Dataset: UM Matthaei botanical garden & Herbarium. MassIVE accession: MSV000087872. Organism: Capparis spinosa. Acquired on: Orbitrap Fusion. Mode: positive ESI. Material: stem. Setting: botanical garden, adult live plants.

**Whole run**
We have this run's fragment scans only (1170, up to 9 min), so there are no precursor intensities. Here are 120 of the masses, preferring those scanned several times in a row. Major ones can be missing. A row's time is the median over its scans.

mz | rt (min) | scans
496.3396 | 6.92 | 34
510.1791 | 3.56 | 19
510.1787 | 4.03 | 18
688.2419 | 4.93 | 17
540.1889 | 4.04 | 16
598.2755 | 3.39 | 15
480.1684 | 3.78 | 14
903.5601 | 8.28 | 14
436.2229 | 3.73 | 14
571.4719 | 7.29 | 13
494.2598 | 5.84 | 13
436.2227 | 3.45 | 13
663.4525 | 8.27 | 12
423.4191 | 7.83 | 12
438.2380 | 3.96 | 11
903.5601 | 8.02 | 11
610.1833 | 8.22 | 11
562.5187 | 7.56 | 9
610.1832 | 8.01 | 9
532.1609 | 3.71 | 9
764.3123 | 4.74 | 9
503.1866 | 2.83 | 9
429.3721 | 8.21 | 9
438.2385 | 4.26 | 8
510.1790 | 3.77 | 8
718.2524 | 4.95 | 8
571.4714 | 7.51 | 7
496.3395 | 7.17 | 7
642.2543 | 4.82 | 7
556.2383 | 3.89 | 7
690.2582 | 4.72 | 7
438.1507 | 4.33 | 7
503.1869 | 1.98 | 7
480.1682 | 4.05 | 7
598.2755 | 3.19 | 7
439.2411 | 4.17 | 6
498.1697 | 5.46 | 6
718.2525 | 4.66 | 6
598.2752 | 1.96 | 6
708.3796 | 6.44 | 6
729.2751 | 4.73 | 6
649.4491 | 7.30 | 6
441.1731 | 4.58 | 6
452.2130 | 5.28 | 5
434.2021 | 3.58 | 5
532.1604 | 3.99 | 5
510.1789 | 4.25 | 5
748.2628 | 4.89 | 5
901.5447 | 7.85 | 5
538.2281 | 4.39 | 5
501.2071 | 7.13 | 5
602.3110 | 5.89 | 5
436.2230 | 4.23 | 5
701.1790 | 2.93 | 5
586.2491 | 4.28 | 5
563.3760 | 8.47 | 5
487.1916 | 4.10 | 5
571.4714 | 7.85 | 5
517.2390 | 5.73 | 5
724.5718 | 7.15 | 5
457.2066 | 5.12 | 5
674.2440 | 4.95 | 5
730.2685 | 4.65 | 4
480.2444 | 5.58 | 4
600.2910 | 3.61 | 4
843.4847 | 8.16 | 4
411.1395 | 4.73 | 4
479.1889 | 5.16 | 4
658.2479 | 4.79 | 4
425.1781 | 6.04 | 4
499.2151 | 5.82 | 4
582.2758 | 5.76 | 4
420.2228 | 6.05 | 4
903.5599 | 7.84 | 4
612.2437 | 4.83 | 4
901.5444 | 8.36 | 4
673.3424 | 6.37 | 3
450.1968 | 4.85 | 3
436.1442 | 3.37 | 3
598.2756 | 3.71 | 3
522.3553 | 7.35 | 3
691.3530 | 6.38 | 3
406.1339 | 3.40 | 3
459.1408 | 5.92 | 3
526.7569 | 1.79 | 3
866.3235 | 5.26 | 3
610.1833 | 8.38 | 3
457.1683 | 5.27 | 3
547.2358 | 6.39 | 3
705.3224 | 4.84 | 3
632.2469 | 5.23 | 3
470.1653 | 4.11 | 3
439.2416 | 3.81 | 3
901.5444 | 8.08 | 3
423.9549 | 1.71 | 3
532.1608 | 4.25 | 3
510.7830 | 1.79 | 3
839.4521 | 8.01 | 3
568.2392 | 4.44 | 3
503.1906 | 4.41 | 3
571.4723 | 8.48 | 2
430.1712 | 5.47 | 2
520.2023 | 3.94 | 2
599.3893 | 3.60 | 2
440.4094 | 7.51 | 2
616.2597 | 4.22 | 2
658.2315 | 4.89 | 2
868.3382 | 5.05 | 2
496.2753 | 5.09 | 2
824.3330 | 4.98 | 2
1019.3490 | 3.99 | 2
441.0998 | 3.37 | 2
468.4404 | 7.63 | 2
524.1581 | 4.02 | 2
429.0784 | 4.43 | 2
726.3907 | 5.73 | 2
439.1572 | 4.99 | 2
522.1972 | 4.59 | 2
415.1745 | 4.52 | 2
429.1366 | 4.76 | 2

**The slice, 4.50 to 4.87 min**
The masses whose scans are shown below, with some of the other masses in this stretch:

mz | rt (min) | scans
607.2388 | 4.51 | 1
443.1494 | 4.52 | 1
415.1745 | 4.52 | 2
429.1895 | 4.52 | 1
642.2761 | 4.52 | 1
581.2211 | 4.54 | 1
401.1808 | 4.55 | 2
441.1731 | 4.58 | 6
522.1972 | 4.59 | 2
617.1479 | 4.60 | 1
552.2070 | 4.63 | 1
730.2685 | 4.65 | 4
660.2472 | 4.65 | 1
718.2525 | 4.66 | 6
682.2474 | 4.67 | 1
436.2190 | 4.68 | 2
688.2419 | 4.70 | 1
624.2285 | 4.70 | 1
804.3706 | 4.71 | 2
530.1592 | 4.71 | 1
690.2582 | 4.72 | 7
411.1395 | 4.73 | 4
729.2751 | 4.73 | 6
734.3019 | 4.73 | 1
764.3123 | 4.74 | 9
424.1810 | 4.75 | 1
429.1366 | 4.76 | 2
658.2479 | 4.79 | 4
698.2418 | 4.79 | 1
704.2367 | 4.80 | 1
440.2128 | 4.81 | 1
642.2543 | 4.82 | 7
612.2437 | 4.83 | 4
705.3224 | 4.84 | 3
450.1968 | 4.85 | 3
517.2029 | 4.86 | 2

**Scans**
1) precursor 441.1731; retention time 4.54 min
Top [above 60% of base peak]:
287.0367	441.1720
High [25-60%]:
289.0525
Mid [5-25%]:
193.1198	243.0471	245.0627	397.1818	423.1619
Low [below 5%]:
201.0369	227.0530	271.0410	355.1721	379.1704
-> Likely formula C19H30O10 ([M+Na]+, ion C19H30NaO10+).
Peak assignments:
441.1720: precursor
423.1619: C19H28NaO9+ (H2O lost)
397.1818: C18H30NaO8+ (CO2 lost)
289.0525: C9H14NaO9+
287.0367: C9H12NaO9+
245.0627: C8H14NaO7+
243.0471: C8H12NaO7+
193.1198: C10H18NaO2+

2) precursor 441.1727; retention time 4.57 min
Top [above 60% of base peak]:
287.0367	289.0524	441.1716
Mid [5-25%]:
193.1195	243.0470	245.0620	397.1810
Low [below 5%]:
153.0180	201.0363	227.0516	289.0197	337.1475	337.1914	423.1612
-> Likely formula C19H30O10 ([M+Na]+, ion C19H30NaO10+).
Peak assignments:
441.1716: precursor
397.1810: C18H30NaO8+ (CO2 lost)
289.0524: C9H14NaO9+
287.0367: C9H12NaO9+
245.0620: C8H14NaO7+
243.0470: C8H12NaO7+
193.1195: C10H18NaO2+

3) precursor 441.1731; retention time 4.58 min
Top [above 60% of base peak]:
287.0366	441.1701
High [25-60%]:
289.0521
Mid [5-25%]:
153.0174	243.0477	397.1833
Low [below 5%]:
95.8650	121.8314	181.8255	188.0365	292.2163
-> Likely formula C19H30O10 ([M+Na]+, ion C19H30NaO10+).
Peak assignments:
441.1701: precursor
397.1833: C18H30NaO8+ (CO2 lost)
289.0521: C9H14NaO9+
287.0366: C9H12NaO9+
243.0477: C8H12NaO7+
153.0174: C7H5O4+

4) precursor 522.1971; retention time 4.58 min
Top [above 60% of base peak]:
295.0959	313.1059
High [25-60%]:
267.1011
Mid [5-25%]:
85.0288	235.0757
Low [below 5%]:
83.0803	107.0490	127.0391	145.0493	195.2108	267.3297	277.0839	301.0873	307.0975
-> Likely formula C25H28O11 ([M+NH4]+, ion C25H32NO11+).
Peak assignments:
313.1059: C18H17O5+
295.0959: C18H15O4+
267.1011: C17H15O3+
235.0757: C16H11O2+
145.0493: C6H9O4+
127.0391: C6H7O3+
107.0490: C7H7O+
85.0288: C4H5O2+

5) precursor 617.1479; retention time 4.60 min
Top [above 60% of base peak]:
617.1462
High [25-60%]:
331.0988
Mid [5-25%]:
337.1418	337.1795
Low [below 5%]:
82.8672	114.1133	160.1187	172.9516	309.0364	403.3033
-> [M+Na]+ of C27H30O15; a weak lead is kaempferol-3-O-rutinoside, CC1OC(OCC2OC(Oc3c(-c4ccc(O)cc4)oc4cc(O)cc(O)c4c3=O)C(O)C(O)C2O)C(O)C(O)C1O or something close to it.
Peak assignments:
617.1462: precursor
337.1795: C22H25O3+
331.0988: C12H20NaO9+
309.0364: C15H10NaO6+

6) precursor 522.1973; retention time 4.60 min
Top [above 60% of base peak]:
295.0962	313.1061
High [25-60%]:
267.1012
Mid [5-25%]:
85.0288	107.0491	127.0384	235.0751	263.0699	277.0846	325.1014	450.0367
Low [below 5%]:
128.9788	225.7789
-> Likely formula C25H28O11 ([M+NH4]+, ion C25H32NO11+).
Peak assignments:
313.1061: C18H17O5+
295.0962: C18H15O4+
277.0846: C18H13O3+
267.1012: C17H15O3+
263.0699: C17H11O3+
235.0751: C16H11O2+
127.0384: C6H7O3+
107.0491: C7H7O+
85.0288: C4H5O2+

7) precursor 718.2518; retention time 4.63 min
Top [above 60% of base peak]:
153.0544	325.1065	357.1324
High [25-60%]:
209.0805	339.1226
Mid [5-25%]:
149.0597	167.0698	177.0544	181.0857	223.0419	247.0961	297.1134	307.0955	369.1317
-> Small ions: 153.0544 C8H9O3+. Candidate ion formulas, none certain: C38H40NO13+ 0.13.

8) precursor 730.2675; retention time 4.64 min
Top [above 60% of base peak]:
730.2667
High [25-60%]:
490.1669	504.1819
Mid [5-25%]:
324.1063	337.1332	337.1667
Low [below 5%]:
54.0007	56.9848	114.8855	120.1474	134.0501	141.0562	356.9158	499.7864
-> Best ion formula, uncertain: C34H45NNaO15+.
Peak assignments:
730.2667: precursor
504.1819: C23H31NNaO10+
490.1669: C22H29NNaO10+
337.1667: C21H23NO3+•

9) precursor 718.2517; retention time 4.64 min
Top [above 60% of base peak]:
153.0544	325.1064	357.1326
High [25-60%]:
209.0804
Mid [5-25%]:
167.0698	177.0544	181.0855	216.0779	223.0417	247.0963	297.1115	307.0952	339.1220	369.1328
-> Small ions: 153.0544 C8H9O3+. Candidate ion formulas, none certain: C26H44N3O20+ 0.13; C31H44NO18+ 0.09; C29H45NNaO18+ 0.09.

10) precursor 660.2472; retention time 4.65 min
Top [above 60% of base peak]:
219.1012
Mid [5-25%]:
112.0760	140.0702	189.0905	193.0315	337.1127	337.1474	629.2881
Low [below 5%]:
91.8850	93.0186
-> Likely formula C29H38O16 ([M+NH4]+, ion C29H42NO16+). This scan alone may not settle the call.
Possible structures for C29H38O16 [M+NH4]+ (probability):
COc1cc(CCOC2OC(COC3OCC(O)(COC(=O)c4cc(OC)c(O)c(OC)c4)C3O)C(O)C(O)C2O)ccc1O (in silico) 0.14
not listed 0.86
Peak assignments:
337.1474: C14H25O9+
337.1127: C13H21O10+
219.1012: C13H15O3+
189.0905: C12H13O2+
93.0186: C2H5O4+

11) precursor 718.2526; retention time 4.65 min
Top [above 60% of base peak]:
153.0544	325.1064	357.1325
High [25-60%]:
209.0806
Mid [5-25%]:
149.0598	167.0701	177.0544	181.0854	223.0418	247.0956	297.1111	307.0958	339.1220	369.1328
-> Best ion formula, uncertain: C31H44NO18+. This scan alone may not settle the call.
Peak assignments:
369.1328: C21H21O6+
357.1325: C20H21O6+
339.1220: C20H19O5+
325.1064: C19H17O5+
307.0958: C19H15O4+
297.1111: C18H17O4+
247.0956: C14H15O4+
209.0806: C11H13O4+
181.0854: C10H13O3+
177.0544: C10H9O3+
167.0701: C9H11O3+
153.0544: C8H9O3+
149.0598: C9H9O2+

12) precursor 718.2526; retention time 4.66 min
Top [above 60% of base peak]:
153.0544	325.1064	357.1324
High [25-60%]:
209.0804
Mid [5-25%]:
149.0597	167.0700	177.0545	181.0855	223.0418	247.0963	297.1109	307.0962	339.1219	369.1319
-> Likely formula C31H40O18 ([M+NH4]+, ion C31H44NO18+). This scan alone may not settle the call.
Peak assignments:
369.1319: C21H21O6+
357.1324: C20H21O6+
339.1219: C20H19O5+
325.1064: C19H17O5+
307.0962: C19H15O4+
297.1109: C18H17O4+
247.0963: C14H15O4+
209.0804: C11H13O4+
181.0855: C10H13O3+
177.0545: C10H9O3+
167.0700: C9H11O3+
153.0544: C8H9O3+
149.0597: C9H9O2+

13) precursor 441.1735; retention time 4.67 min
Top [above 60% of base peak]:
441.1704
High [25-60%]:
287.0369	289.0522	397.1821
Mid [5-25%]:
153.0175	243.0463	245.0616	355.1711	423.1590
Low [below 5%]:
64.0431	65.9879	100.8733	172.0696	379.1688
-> Likely formula C19H30O10 ([M+Na]+, ion C19H30NaO10+).
Peak assignments:
441.1704: precursor
397.1821: C18H30NaO8+ (CO2 lost)
355.1711: C16H28NaO7+ (C3H2O3 lost)
289.0522: C9H14NaO9+
287.0369: C9H12NaO9+
245.0616: C8H14NaO7+
243.0463: C8H12NaO7+
153.0175: C7H5O4+

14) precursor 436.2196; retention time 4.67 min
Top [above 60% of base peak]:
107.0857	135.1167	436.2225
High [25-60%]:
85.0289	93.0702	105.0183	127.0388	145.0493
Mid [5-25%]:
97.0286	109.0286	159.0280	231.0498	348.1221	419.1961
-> Candidate ion formulas, none certain: C19H34NO10+ 0.59; C23H31N3NaO4+ 0.10. If C19H34NO10+: assigned product ions: 231.0498 C9H11O7+, 159.0280 C6H7O5+, 145.0493 C6H9O4+, 135.1167 C10H15+, 127.0388 C6H7O3+, 109.0286 C6H5O2+, 107.0857 C8H11+, 105.0183 C3H5O4+, 97.0286 C5H5O2+, 93.0702 C7H9+, 85.0289 C4H5O2+. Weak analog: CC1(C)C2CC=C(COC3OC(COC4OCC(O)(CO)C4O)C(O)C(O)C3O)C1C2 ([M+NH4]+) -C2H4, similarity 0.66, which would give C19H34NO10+.

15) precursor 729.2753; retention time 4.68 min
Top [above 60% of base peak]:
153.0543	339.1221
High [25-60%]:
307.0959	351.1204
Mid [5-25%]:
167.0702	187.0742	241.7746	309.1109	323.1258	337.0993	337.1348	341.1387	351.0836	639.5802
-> Composition C37H45O15+; not identified further.
Peak assignments:
351.1204: C21H19O5+
341.1387: C20H21O5+
339.1221: C20H19O5+
323.1258: C20H19O4+
309.1109: C19H17O4+
307.0959: C19H15O4+
187.0742: C12H11O2+
167.0702: C9H11O3+
153.0543: C8H9O3+

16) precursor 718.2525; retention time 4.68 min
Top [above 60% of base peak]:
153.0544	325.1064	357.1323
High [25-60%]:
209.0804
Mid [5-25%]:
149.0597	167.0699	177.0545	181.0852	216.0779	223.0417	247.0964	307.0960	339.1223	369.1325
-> Best ion formula, uncertain: C31H44NO18+. This scan alone may not settle the call.
Peak assignments:
369.1325: C21H21O6+
357.1323: C20H21O6+
339.1223: C20H19O5+
325.1064: C19H17O5+
307.0960: C19H15O4+
247.0964: C14H15O4+
209.0804: C11H13O4+
181.0852: C10H13O3+
177.0545: C10H9O3+
167.0699: C9H11O3+
153.0544: C8H9O3+
149.0597: C9H9O2+

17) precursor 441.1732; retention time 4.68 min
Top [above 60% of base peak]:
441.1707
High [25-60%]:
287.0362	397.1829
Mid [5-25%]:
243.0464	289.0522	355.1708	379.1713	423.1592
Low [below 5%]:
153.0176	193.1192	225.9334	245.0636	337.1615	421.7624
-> Likely formula C19H30O10 ([M+Na]+, ion C19H30NaO10+).
Peak assignments:
441.1707: precursor
397.1829: C18H30NaO8+ (CO2 lost)
379.1713: C18H28NaO7+ (CH2O3 lost)
355.1708: C16H28NaO7+ (C3H2O3 lost)
337.1615: C16H26NaO6+
289.0522: C9H14NaO9+
287.0362: C9H12NaO9+
245.0636: C8H14NaO7+
243.0464: C8H12NaO7+
193.1192: C10H18NaO2+
153.0176: C7H5O4+

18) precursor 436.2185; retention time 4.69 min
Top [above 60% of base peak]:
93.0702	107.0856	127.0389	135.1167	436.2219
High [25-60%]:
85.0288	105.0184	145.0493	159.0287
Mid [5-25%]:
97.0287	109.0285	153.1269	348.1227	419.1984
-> Small ions: 135.1167 C10H15+, 127.0389 C6H7O3+, 109.0285 C6H5O2+, 107.0856 C8H11+, 105.0184 C3H5O4+, 97.0287 C5H5O2+, 93.0702 C7H9+, 85.0288 C4H5O2+.

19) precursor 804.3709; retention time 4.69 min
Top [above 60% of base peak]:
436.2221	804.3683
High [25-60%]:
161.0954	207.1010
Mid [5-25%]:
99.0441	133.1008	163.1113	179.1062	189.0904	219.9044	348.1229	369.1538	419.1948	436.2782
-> Small ions: 133.1008 C10H13+, 99.0441 C5H7O2+.

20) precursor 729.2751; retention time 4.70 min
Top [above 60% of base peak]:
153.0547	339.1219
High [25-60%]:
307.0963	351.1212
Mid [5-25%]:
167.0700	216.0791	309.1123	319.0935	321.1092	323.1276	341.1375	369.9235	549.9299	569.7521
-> Composition C37H45O15+; not identified further.
Peak assignments:
351.1212: C21H19O5+
341.1375: C20H21O5+
339.1219: C20H19O5+
323.1276: C20H19O4+
309.1123: C19H17O4+
307.0963: C19H15O4+
167.0700: C9H11O3+
153.0547: C8H9O3+

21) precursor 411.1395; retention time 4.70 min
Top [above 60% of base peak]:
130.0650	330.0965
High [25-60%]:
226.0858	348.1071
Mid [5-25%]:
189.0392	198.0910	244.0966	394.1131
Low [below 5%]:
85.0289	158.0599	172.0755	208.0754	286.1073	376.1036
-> Likely formula C18H19NO9 ([M+NH4]+, ion C18H23N2O9+).
Peak assignments:
394.1131: C18H20NO9+ (NH3 lost)
348.1071: C17H18NO7+ (CH5NO2 lost)
330.0965: C17H16NO6+
244.0966: C14H14NO3+
226.0858: C14H12NO2+
198.0910: C13H12NO+
189.0392: C7H9O6+
172.0755: C11H10NO+
130.0650: C9H8N+

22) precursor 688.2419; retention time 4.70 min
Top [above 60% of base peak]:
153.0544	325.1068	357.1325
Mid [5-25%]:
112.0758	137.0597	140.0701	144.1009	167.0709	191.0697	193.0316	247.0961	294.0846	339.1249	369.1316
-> Small ions: 167.0709 C9H11O3+, 153.0544 C8H9O3+, 112.0758 C6H10NO+.

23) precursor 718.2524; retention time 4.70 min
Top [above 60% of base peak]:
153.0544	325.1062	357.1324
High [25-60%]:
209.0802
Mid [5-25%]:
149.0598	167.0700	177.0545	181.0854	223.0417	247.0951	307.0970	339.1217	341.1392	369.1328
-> Best ion formula, uncertain: C31H44NO18+. This scan alone may not settle the call.
Peak assignments:
369.1328: C21H21O6+
357.1324: C20H21O6+
341.1392: C20H21O5+
339.1217: C20H19O5+
325.1062: C19H17O5+
307.0970: C19H15O4+
247.0951: C14H15O4+
209.0802: C11H13O4+
181.0854: C10H13O3+
177.0545: C10H9O3+
167.0700: C9H11O3+
153.0544: C8H9O3+
149.0598: C9H9O2+

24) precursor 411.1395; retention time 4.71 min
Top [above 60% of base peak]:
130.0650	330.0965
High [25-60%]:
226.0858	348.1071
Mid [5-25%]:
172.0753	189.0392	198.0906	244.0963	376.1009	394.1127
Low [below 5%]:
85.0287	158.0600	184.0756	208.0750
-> Composition C18H23N2O9+; not identified further.
Peak assignments:
394.1127: C18H20NO9+ (NH3 lost)
376.1009: C18H18NO8+ (H2O + NH3 lost)
348.1071: C17H18NO7+ (CH5NO2 lost)
330.0965: C17H16NO6+
244.0963: C14H14NO3+
226.0858: C14H12NO2+
198.0906: C13H12NO+
189.0392: C7H9O6+
172.0753: C11H10NO+
130.0650: C9H8N+
85.0287: C4H5O2+

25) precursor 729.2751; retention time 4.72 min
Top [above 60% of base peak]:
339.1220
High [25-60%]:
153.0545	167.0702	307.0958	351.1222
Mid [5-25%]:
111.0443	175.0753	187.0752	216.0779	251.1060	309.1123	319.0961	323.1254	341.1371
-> Composition C37H45O15+; not identified further.
Peak assignments:
351.1222: C21H19O5+
341.1371: C20H21O5+
339.1220: C20H19O5+
319.0961: C20H15O4+
309.1123: C19H17O4+
307.0958: C19H15O4+
251.1060: C17H15O2+
187.0752: C12H11O2+
175.0753: C11H11O2+
167.0702: C9H11O3+
153.0545: C8H9O3+
111.0443: C6H7O2+

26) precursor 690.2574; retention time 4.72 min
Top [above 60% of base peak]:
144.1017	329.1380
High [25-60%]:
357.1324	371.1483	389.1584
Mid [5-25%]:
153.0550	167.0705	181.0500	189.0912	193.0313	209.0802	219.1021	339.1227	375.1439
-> Small ions: 153.0550 C8H9O3+, 144.1017 C7H14NO2+. Candidate ion formulas, none certain: C34H44NO12S+ 0.49; C30H44NO17+ 0.11.

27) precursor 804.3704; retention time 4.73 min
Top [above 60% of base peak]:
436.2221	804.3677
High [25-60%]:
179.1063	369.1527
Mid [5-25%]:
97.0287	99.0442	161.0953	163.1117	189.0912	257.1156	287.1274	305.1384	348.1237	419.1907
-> Small ions: 163.1117 C11H15O+, 99.0442 C5H7O2+, 97.0287 C5H5O2+.

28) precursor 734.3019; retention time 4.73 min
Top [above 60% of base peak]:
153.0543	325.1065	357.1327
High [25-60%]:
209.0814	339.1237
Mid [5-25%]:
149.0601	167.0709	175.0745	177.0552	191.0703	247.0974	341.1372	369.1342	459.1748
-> Likely formula C36H44O15 ([M+NH4]+, ion C36H48NO15+). This scan alone may not settle the call.
Peak assignments:
369.1342: C21H21O6+
357.1327: C20H21O6+
341.1372: C20H21O5+
339.1237: C20H19O5+
325.1065: C19H17O5+
247.0974: C14H15O4+
209.0814: C11H13O4+
191.0703: C11H11O3+
177.0552: C10H9O3+
175.0745: C11H11O2+
167.0709: C9H11O3+
153.0543: C8H9O3+
149.0601: C9H9O2+

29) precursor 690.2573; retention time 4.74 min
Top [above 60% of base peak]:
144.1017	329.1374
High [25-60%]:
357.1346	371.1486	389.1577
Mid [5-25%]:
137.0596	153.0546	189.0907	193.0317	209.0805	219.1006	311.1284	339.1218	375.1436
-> Small ions: 153.0546 C8H9O3+, 144.1017 C7H14NO2+. Candidate ion formulas, none certain: C28H45NNaO17+ 0.13.

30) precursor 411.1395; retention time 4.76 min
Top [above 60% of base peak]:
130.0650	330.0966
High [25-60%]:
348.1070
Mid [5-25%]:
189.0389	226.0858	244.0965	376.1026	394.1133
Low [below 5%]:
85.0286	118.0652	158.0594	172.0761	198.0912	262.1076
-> Composition C18H23N2O9+; not identified further.
Peak assignments:
394.1133: C18H20NO9+ (NH3 lost)
376.1026: C18H18NO8+ (H2O + NH3 lost)
348.1070: C17H18NO7+ (CH5NO2 lost)
330.0966: C17H16NO6+
244.0965: C14H14NO3+
226.0858: C14H12NO2+
198.0912: C13H12NO+
189.0389: C7H9O6+
130.0650: C9H8N+

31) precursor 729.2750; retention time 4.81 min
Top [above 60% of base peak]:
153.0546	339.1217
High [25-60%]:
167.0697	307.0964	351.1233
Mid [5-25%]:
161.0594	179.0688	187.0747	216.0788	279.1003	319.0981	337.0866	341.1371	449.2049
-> Composition C37H45O15+; not identified further.
Peak assignments:
351.1233: C21H19O5+
341.1371: C20H21O5+
339.1217: C20H19O5+
337.0866: C23H13O3+
307.0964: C19H15O4+
279.1003: C18H15O3+
187.0747: C12H11O2+
167.0697: C9H11O3+
161.0594: C10H9O2+
153.0546: C8H9O3+

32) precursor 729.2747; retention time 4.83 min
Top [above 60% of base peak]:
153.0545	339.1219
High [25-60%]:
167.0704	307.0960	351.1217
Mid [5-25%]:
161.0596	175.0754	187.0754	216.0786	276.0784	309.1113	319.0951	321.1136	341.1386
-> Composition C37H45O15+; not identified further.
Peak assignments:
351.1217: C21H19O5+
341.1386: C20H21O5+
339.1219: C20H19O5+
319.0951: C20H15O4+
309.1113: C19H17O4+
307.0960: C19H15O4+
187.0754: C12H11O2+
175.0754: C11H11O2+
167.0704: C9H11O3+
161.0596: C10H9O2+
153.0545: C8H9O3+

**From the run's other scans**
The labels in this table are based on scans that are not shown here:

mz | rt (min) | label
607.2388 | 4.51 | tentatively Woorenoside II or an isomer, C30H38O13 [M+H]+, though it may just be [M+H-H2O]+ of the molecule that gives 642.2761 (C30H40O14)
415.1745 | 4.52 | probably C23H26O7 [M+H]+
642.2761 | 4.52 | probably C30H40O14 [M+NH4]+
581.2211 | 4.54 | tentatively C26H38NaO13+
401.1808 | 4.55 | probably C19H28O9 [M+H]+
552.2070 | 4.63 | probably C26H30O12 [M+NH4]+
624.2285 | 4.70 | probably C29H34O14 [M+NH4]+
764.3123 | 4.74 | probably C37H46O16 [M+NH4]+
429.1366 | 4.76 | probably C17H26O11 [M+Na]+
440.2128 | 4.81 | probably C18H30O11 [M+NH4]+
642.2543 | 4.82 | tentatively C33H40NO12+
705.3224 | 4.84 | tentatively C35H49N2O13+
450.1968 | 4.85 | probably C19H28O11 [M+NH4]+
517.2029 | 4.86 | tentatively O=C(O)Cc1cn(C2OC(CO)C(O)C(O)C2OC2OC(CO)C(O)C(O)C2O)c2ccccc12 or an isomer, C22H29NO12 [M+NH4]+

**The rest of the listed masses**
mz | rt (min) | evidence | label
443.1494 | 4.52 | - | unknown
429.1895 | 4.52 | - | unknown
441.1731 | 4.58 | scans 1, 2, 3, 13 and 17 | probably C19H30O10 [M+Na]+
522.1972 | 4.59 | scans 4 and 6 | probably C25H28O11 [M+NH4]+
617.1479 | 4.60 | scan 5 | tentatively kaempferol-3-O-rutinoside or an isomer, C27H30O15 [M+Na]+
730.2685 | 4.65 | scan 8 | tentatively C34H45NNaO15+
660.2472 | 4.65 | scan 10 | probably C29H38O16 [M+NH4]+
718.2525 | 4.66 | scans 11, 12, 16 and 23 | probably C31H40O18 [M+NH4]+
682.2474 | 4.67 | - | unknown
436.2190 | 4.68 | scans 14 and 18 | unknown
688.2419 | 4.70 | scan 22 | unknown
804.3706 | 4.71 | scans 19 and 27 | unknown
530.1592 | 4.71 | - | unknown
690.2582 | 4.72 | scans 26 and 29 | unknown
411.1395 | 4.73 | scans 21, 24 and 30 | probably C18H19NO9 [M+NH4]+
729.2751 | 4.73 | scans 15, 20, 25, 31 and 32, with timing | probably [M+H-H2O]+ of the molecule that gives 764.3123 (C37H46O16)
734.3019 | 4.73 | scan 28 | probably C36H44O15 [M+NH4]+
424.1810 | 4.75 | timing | probably [M+NH4]+ of the molecule that gives 429.1366 (C17H26O11)
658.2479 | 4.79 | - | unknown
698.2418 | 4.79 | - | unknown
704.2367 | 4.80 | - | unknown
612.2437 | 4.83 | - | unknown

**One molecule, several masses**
- At 4.74 min, 2 masses probably come from one molecule, C37H46O16: 764.3123 [M+NH4]+ and 729.2751 [M+H-H2O]+.
- At 4.76 min, 2 masses probably come from one molecule, C17H26O11: 429.1366 [M+Na]+ and 424.1810 [M+NH4]+.